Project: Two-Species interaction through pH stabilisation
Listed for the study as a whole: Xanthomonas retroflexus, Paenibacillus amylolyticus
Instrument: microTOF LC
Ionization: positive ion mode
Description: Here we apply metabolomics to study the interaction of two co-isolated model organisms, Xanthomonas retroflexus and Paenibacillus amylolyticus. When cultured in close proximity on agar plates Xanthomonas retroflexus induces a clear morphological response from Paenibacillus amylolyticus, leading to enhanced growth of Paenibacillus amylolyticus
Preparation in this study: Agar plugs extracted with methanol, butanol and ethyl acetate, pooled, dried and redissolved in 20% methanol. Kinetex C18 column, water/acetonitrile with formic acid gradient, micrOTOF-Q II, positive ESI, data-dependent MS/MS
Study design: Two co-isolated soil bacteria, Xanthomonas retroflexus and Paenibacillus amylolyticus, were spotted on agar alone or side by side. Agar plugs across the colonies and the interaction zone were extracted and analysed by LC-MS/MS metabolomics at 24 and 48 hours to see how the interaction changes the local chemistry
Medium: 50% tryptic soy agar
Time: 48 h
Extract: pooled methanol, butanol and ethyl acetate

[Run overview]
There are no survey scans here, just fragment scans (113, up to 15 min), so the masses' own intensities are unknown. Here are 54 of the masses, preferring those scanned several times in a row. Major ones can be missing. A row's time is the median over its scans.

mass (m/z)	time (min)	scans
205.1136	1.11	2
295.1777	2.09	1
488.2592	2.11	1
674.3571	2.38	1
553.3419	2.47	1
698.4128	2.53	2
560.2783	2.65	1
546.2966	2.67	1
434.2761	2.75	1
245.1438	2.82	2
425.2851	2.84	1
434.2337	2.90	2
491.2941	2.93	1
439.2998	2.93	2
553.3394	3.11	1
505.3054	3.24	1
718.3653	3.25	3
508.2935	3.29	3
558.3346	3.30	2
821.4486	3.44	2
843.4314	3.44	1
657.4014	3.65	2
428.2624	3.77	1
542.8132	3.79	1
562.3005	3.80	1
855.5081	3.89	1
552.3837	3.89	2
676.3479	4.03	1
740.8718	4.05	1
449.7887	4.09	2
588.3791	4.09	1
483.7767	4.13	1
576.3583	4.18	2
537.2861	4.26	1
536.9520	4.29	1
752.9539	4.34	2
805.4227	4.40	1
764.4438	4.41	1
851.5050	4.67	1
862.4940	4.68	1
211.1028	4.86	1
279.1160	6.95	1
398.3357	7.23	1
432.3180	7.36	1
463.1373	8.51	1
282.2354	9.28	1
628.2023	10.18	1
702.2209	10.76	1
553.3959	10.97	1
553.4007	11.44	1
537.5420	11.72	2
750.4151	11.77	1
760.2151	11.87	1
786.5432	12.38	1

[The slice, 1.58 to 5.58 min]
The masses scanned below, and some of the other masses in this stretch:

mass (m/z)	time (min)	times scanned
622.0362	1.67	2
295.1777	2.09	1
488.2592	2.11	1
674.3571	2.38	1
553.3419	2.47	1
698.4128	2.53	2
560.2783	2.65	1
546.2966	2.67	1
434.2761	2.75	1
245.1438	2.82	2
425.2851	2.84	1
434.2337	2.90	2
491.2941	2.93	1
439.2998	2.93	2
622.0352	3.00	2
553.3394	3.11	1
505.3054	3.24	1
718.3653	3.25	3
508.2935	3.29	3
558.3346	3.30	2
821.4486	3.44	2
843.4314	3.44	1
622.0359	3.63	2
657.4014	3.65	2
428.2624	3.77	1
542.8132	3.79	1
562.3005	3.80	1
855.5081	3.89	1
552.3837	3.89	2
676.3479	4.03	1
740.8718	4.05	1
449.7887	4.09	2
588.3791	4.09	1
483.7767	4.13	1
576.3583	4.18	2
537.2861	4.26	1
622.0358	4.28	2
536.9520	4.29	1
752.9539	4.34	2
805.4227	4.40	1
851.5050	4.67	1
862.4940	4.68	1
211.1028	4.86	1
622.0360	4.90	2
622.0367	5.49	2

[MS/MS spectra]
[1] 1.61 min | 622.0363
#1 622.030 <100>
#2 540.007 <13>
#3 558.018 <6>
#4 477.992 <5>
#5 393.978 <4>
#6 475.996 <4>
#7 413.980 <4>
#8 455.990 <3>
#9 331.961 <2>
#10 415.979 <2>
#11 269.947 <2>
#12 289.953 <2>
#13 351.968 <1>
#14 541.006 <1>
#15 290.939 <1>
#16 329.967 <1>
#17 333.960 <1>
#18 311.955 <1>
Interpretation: Likely inorganic or metal-containing ion. (p = 0.80)

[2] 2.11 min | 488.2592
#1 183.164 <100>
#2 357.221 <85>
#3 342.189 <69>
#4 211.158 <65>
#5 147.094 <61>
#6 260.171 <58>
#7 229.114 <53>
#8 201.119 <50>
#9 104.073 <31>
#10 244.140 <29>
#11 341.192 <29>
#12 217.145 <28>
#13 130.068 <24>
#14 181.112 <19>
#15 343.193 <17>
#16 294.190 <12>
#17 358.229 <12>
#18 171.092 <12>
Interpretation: Ion formula probably C21H38N5O6S+. A better scan would help confirm this. (p = 0.59).
Peaks: m/z 104.073 C4H10NO2+; m/z 130.068 C6H12NS+; m/z 171.092 C11H11N2+; m/z 181.112 C5H17N4OS+; m/z 201.119 C8H17N4S+; m/z 211.158 C10H19N4O+

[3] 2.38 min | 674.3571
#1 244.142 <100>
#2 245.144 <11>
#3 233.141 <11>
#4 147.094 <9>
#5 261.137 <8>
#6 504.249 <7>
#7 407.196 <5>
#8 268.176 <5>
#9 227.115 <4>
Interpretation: Likely formula C32H47N7O9 ([M+H]+, ion C32H48N7O9+). A better scan would help confirm this. (p = 0.85).
Structure candidates for C32H47N7O9 [M+H]+, most likely first: CC(N)C(=O)NC(C(=O)N1CCCC1C(=O)NC(Cc1ccc(O)cc1)C(=O)N1CCCC1C(=O)NC(CCC(N)=O)C(=O)O)C(C)C: 0.37; none of these: 0.63
Peaks: m/z 147.094 C9H11N2+; m/z 244.142 C9H18N5O3+

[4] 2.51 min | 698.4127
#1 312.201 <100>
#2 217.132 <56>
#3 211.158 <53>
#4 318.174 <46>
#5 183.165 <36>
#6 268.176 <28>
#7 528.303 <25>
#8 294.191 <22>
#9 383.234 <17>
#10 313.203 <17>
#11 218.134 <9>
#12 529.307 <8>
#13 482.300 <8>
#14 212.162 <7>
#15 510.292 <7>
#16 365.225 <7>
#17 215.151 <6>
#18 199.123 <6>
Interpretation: Likely formula C32H55N7O10 ([M+H]+, ion C32H56N7O10+). A better scan would help confirm this. (p = 0.89).
Peaks: m/z 199.123 C13H15N2+; m/z 215.151 C9H19N4O2+; m/z 217.132 C8H17N4O3+

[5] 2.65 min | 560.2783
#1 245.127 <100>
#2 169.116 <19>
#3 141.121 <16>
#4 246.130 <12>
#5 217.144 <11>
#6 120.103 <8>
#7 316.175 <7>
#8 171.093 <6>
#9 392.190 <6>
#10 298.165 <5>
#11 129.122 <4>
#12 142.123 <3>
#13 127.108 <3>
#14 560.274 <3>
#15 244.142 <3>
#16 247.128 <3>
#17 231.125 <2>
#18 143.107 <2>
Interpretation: [M+H]+ of C27H37N5O8; a weak lead is CC(N)C(=O)N1CCCC1C(=O)NC(Cc1ccccc1)C(=O)N1CCCC1C(=O)NC(CCC(=O)O)C(=O)O or something close to it. A better scan would help confirm this. (p = 0.64).
Peaks: m/z 120.103 C5H14NO2+; m/z 171.093 C11H11N2+; m/z 392.190 C24H26NO4+; m/z 560.274 precursor

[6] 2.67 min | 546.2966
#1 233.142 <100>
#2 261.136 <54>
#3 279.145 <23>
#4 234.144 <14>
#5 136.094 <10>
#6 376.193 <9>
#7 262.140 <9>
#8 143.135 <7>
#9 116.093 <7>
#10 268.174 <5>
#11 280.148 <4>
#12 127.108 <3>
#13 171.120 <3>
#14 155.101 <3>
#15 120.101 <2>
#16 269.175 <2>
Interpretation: [M+H]+ of C27H39N5O7; a weak lead is CC(N)C(=O)NC(C(=O)N1CCCC1C(=O)NC(Cc1ccc(O)cc1)C(=O)N1CCCC1C(=O)O)C(C)C or something close to it. (p = 0.51). Class: Polypeptides. A better scan would help confirm this.
Structure candidates for C27H39N5O7 [M+H]+, most likely first: CC(N)C(=O)NC(C(=O)N1CCCC1C(=O)NC(Cc1ccc(O)cc1)C(=O)N1CCCC1C(=O)O)C(C)C: 0.26; none of these: 0.74
Peaks: m/z 268.174 C11H26NO6+; m/z 376.193 C24H26NO3+

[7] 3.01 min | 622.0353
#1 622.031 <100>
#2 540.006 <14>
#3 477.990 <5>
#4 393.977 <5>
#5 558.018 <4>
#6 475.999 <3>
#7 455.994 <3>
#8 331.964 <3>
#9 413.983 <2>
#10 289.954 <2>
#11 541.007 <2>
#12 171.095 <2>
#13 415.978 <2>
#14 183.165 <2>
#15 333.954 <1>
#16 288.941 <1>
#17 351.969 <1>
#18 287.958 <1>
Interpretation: Likely inorganic or metal-containing ion. A better scan would help confirm this. (p = 0.65)

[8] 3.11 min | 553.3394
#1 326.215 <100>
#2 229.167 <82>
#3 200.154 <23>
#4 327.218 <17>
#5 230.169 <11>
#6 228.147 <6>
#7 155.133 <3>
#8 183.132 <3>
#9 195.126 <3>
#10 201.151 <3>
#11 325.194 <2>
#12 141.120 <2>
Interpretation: Ion formula probably C26H45N6O7+. A better scan would help confirm this. (p = 0.73).
Peaks: m/z 228.147 C9H18N5O2+; m/z 229.167 C10H21N4O2+; m/z 326.215 C21H28NO2+

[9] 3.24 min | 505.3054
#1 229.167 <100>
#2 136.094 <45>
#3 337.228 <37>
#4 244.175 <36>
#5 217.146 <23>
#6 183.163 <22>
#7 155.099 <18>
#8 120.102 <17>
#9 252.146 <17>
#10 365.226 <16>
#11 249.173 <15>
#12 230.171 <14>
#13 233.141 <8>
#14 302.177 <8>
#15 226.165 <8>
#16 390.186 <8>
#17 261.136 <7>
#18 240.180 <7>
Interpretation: Likely formula C26H40N4O6 ([M+H]+, ion C26H41N4O6+). A better scan would help confirm this. (p = 0.76).
Peaks: m/z 120.102 C5H14NO2+; m/z 183.163 C9H19N4+; m/z 229.167 C10H21N4O2+; m/z 252.146 C10H22NO6+; m/z 302.177 C18H24NO3+; m/z 365.226 C23H29N2O2+

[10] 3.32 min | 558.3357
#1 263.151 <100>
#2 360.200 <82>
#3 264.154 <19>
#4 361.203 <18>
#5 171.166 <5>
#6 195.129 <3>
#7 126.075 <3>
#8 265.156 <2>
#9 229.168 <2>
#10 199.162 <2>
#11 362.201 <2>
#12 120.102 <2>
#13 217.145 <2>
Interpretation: [M+H]+ of C29H43N5O6; a weak lead is CC(C)C(N)C(=O)NC(C(=O)N1CCCC1C(=O)N1CCCC1C(=O)NC(Cc1ccccc1)C(=O)O)C(C)C or something close to it. (p = 0.67) Class: Polypeptides. A better scan would help confirm this.

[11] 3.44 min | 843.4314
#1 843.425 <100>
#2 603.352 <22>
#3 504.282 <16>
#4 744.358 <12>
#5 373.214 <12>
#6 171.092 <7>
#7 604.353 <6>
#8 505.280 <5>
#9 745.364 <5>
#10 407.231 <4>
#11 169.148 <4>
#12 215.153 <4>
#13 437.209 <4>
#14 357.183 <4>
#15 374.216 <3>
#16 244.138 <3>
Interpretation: Likely formula C38H60N8O12 ([M+Na]+, ion C38H60N8NaO12+). This ion alone may not settle the call. (p = 0.77).
Peaks: m/z 171.092 C11H11N2+; m/z 843.425 precursor

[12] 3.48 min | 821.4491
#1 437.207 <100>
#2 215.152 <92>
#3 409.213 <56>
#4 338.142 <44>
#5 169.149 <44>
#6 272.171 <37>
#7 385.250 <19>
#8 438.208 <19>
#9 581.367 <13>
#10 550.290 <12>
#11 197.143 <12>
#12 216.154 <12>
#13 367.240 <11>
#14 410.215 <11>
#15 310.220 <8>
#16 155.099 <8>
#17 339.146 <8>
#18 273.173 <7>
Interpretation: Elutes with scan 11, and the two masses fit one molecule, C38H60N8O12, as [M+Na]+ there and [M+H]+ here. The ion is then C38H61N8O12+.
Structure candidates for C38H60N8O12 [M+H]+, most likely first: CC(C)CC(NC(=O)C(NC(=O)C1CCCN1C(=O)C(CCC(=O)O)NC(=O)C1CCC(=O)N1)C(C)C)C(=O)NCC(=O)N1CCCC1C(=O)NC(C(=O)O)C(C)C (in silico): 0.14; none of these: 0.86
Peaks: m/z 215.152 C9H19N4O2+

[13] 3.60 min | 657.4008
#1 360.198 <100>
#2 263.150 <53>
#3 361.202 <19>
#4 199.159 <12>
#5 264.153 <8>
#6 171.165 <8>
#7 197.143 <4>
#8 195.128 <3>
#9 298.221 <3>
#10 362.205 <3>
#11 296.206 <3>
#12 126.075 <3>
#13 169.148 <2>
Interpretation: Likely CC(C)C(N)C(=O)NC(C(=O)NC(C(=O)N1CCCC1C(=O)N1CCCC1C(=O)NC(Cc1ccccc1)C(=O)O)C(C)C)C(C)C or a close isomer (C34H52N6O7, [M+H]+). (p = 0.76).
Peaks: m/z 360.198 C24H26NO2+

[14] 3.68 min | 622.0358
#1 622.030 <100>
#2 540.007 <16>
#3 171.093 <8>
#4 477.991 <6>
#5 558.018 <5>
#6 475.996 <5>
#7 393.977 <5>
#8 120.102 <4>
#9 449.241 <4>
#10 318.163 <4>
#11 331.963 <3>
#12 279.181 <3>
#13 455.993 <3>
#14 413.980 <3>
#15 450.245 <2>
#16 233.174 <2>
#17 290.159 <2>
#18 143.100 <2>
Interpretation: Likely inorganic or metal-containing ion. A better scan would help confirm this. (p = 0.63)

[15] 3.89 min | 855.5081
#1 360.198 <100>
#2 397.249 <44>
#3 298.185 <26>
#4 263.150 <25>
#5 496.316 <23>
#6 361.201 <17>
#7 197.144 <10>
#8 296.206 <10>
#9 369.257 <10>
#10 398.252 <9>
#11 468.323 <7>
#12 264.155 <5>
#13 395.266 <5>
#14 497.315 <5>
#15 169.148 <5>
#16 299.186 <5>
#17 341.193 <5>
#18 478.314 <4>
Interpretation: Ion formula probably C43H67N8O10+. A better scan would help confirm this. (p = 0.67).
Structure candidates for C43H66N8O10 [M+H]+, most likely first: CC(C)C(NC(=O)C(NC(=O)C1CCCN1C(=O)C(N)C(C)O)C(C)C)C(=O)NC(C(=O)N1CCCC1C(=O)N1CCCC1C(=O)NC(Cc1ccccc1)C(=O)O)C(C)C: 0.10; none of these: 0.90

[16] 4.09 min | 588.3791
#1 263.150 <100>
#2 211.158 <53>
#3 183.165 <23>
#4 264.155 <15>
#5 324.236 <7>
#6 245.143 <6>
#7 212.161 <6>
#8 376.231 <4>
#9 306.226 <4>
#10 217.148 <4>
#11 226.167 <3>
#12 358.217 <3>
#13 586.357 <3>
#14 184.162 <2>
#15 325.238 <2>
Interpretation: Likely formula C31H49N5O6 ([M+H]+, ion C31H50N5O6+). A better scan would help confirm this. (p = 0.78).
Peaks: m/z 245.143 C13H17N4O+; m/z 324.236 C22H30NO+

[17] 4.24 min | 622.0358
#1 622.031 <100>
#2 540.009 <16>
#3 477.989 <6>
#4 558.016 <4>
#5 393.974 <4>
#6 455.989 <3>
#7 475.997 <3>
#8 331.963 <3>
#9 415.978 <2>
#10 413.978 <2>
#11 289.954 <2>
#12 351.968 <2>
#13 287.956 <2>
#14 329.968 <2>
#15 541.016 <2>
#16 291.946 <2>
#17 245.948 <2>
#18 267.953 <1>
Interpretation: Likely inorganic or metal-containing ion. (p = 0.80)

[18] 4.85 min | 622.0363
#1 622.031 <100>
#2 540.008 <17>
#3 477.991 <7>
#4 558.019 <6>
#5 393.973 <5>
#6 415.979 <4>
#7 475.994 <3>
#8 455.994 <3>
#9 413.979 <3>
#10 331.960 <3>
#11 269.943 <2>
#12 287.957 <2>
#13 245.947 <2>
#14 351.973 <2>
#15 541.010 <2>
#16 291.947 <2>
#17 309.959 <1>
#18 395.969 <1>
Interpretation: Likely inorganic or metal-containing ion. (p = 0.80)

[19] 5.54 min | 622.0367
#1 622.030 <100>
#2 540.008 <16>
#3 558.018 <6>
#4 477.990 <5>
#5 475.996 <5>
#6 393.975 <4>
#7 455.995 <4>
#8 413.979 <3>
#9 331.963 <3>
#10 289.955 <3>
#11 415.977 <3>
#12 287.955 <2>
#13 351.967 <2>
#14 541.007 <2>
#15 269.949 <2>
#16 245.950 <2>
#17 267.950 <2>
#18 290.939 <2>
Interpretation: Likely inorganic or metal-containing ion. (p = 0.80)

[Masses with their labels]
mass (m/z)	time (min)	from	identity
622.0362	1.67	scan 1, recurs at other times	probably an inorganic or metal-containing ion (perhaps background, or a peak's tail)
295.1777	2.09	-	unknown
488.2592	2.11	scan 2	tentatively C21H38N5O6S+
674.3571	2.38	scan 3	probably C32H47N7O9 [M+H]+
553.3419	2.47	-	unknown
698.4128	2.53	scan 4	probably C32H55N7O10 [M+H]+
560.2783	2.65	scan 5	tentatively CC(N)C(=O)N1CCCC1C(=O)NC(Cc1ccccc1)C(=O)N1CCCC1C(=O)NC(CCC(=O)O)C(=O)O or an isomer, C27H37N5O8 [M+H]+
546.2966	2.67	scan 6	tentatively CC(N)C(=O)NC(C(=O)N1CCCC1C(=O)NC(Cc1ccc(O)cc1)C(=O)N1CCCC1C(=O)O)C(C)C or an isomer, C27H39N5O7 [M+H]+
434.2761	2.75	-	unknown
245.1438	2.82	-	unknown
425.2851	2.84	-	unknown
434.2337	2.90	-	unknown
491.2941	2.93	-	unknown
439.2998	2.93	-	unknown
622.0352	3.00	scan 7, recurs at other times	probably an inorganic or metal-containing ion (perhaps background, or a peak's tail)
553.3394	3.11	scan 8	tentatively C26H45N6O7+
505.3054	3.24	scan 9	probably C26H40N4O6 [M+H]+
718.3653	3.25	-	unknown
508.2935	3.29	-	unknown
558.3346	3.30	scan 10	tentatively CC(C)C(N)C(=O)NC(C(=O)N1CCCC1C(=O)N1CCCC1C(=O)NC(Cc1ccccc1)C(=O)O)C(C)C or an isomer, C29H43N5O6 [M+H]+
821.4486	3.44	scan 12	probably C38H60N8O12 [M+H]+
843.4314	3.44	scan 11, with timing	probably [M+Na]+ of the molecule that gives 821.4486 (C38H60N8O12)
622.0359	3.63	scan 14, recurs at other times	probably an inorganic or metal-containing ion (perhaps background, or a peak's tail)
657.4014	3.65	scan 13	likely CC(C)C(N)C(=O)NC(C(=O)NC(C(=O)N1CCCC1C(=O)N1CCCC1C(=O)NC(Cc1ccccc1)C(=O)O)C(C)C)C(C)C or an isomer, C34H52N6O7 [M+H]+
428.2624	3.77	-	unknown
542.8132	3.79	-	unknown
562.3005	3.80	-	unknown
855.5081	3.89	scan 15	tentatively C43H67N8O10+
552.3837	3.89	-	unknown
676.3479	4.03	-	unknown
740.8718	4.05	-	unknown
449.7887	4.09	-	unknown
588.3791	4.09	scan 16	probably C31H49N5O6 [M+H]+
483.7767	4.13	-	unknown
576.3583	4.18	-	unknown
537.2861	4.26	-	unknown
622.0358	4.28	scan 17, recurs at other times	probably an inorganic or metal-containing ion (perhaps background, or a peak's tail)
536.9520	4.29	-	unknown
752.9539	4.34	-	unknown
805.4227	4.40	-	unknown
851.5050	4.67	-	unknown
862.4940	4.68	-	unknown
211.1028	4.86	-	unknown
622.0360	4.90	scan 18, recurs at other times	probably an inorganic or metal-containing ion (perhaps background, or a peak's tail)
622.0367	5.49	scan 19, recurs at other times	probably an inorganic or metal-containing ion (perhaps background, or a peak's tail)

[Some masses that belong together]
- At 3.44 min, 2 masses probably come from one molecule, C38H60N8O12: 821.4486 [M+H]+ and 843.4314 [M+Na]+.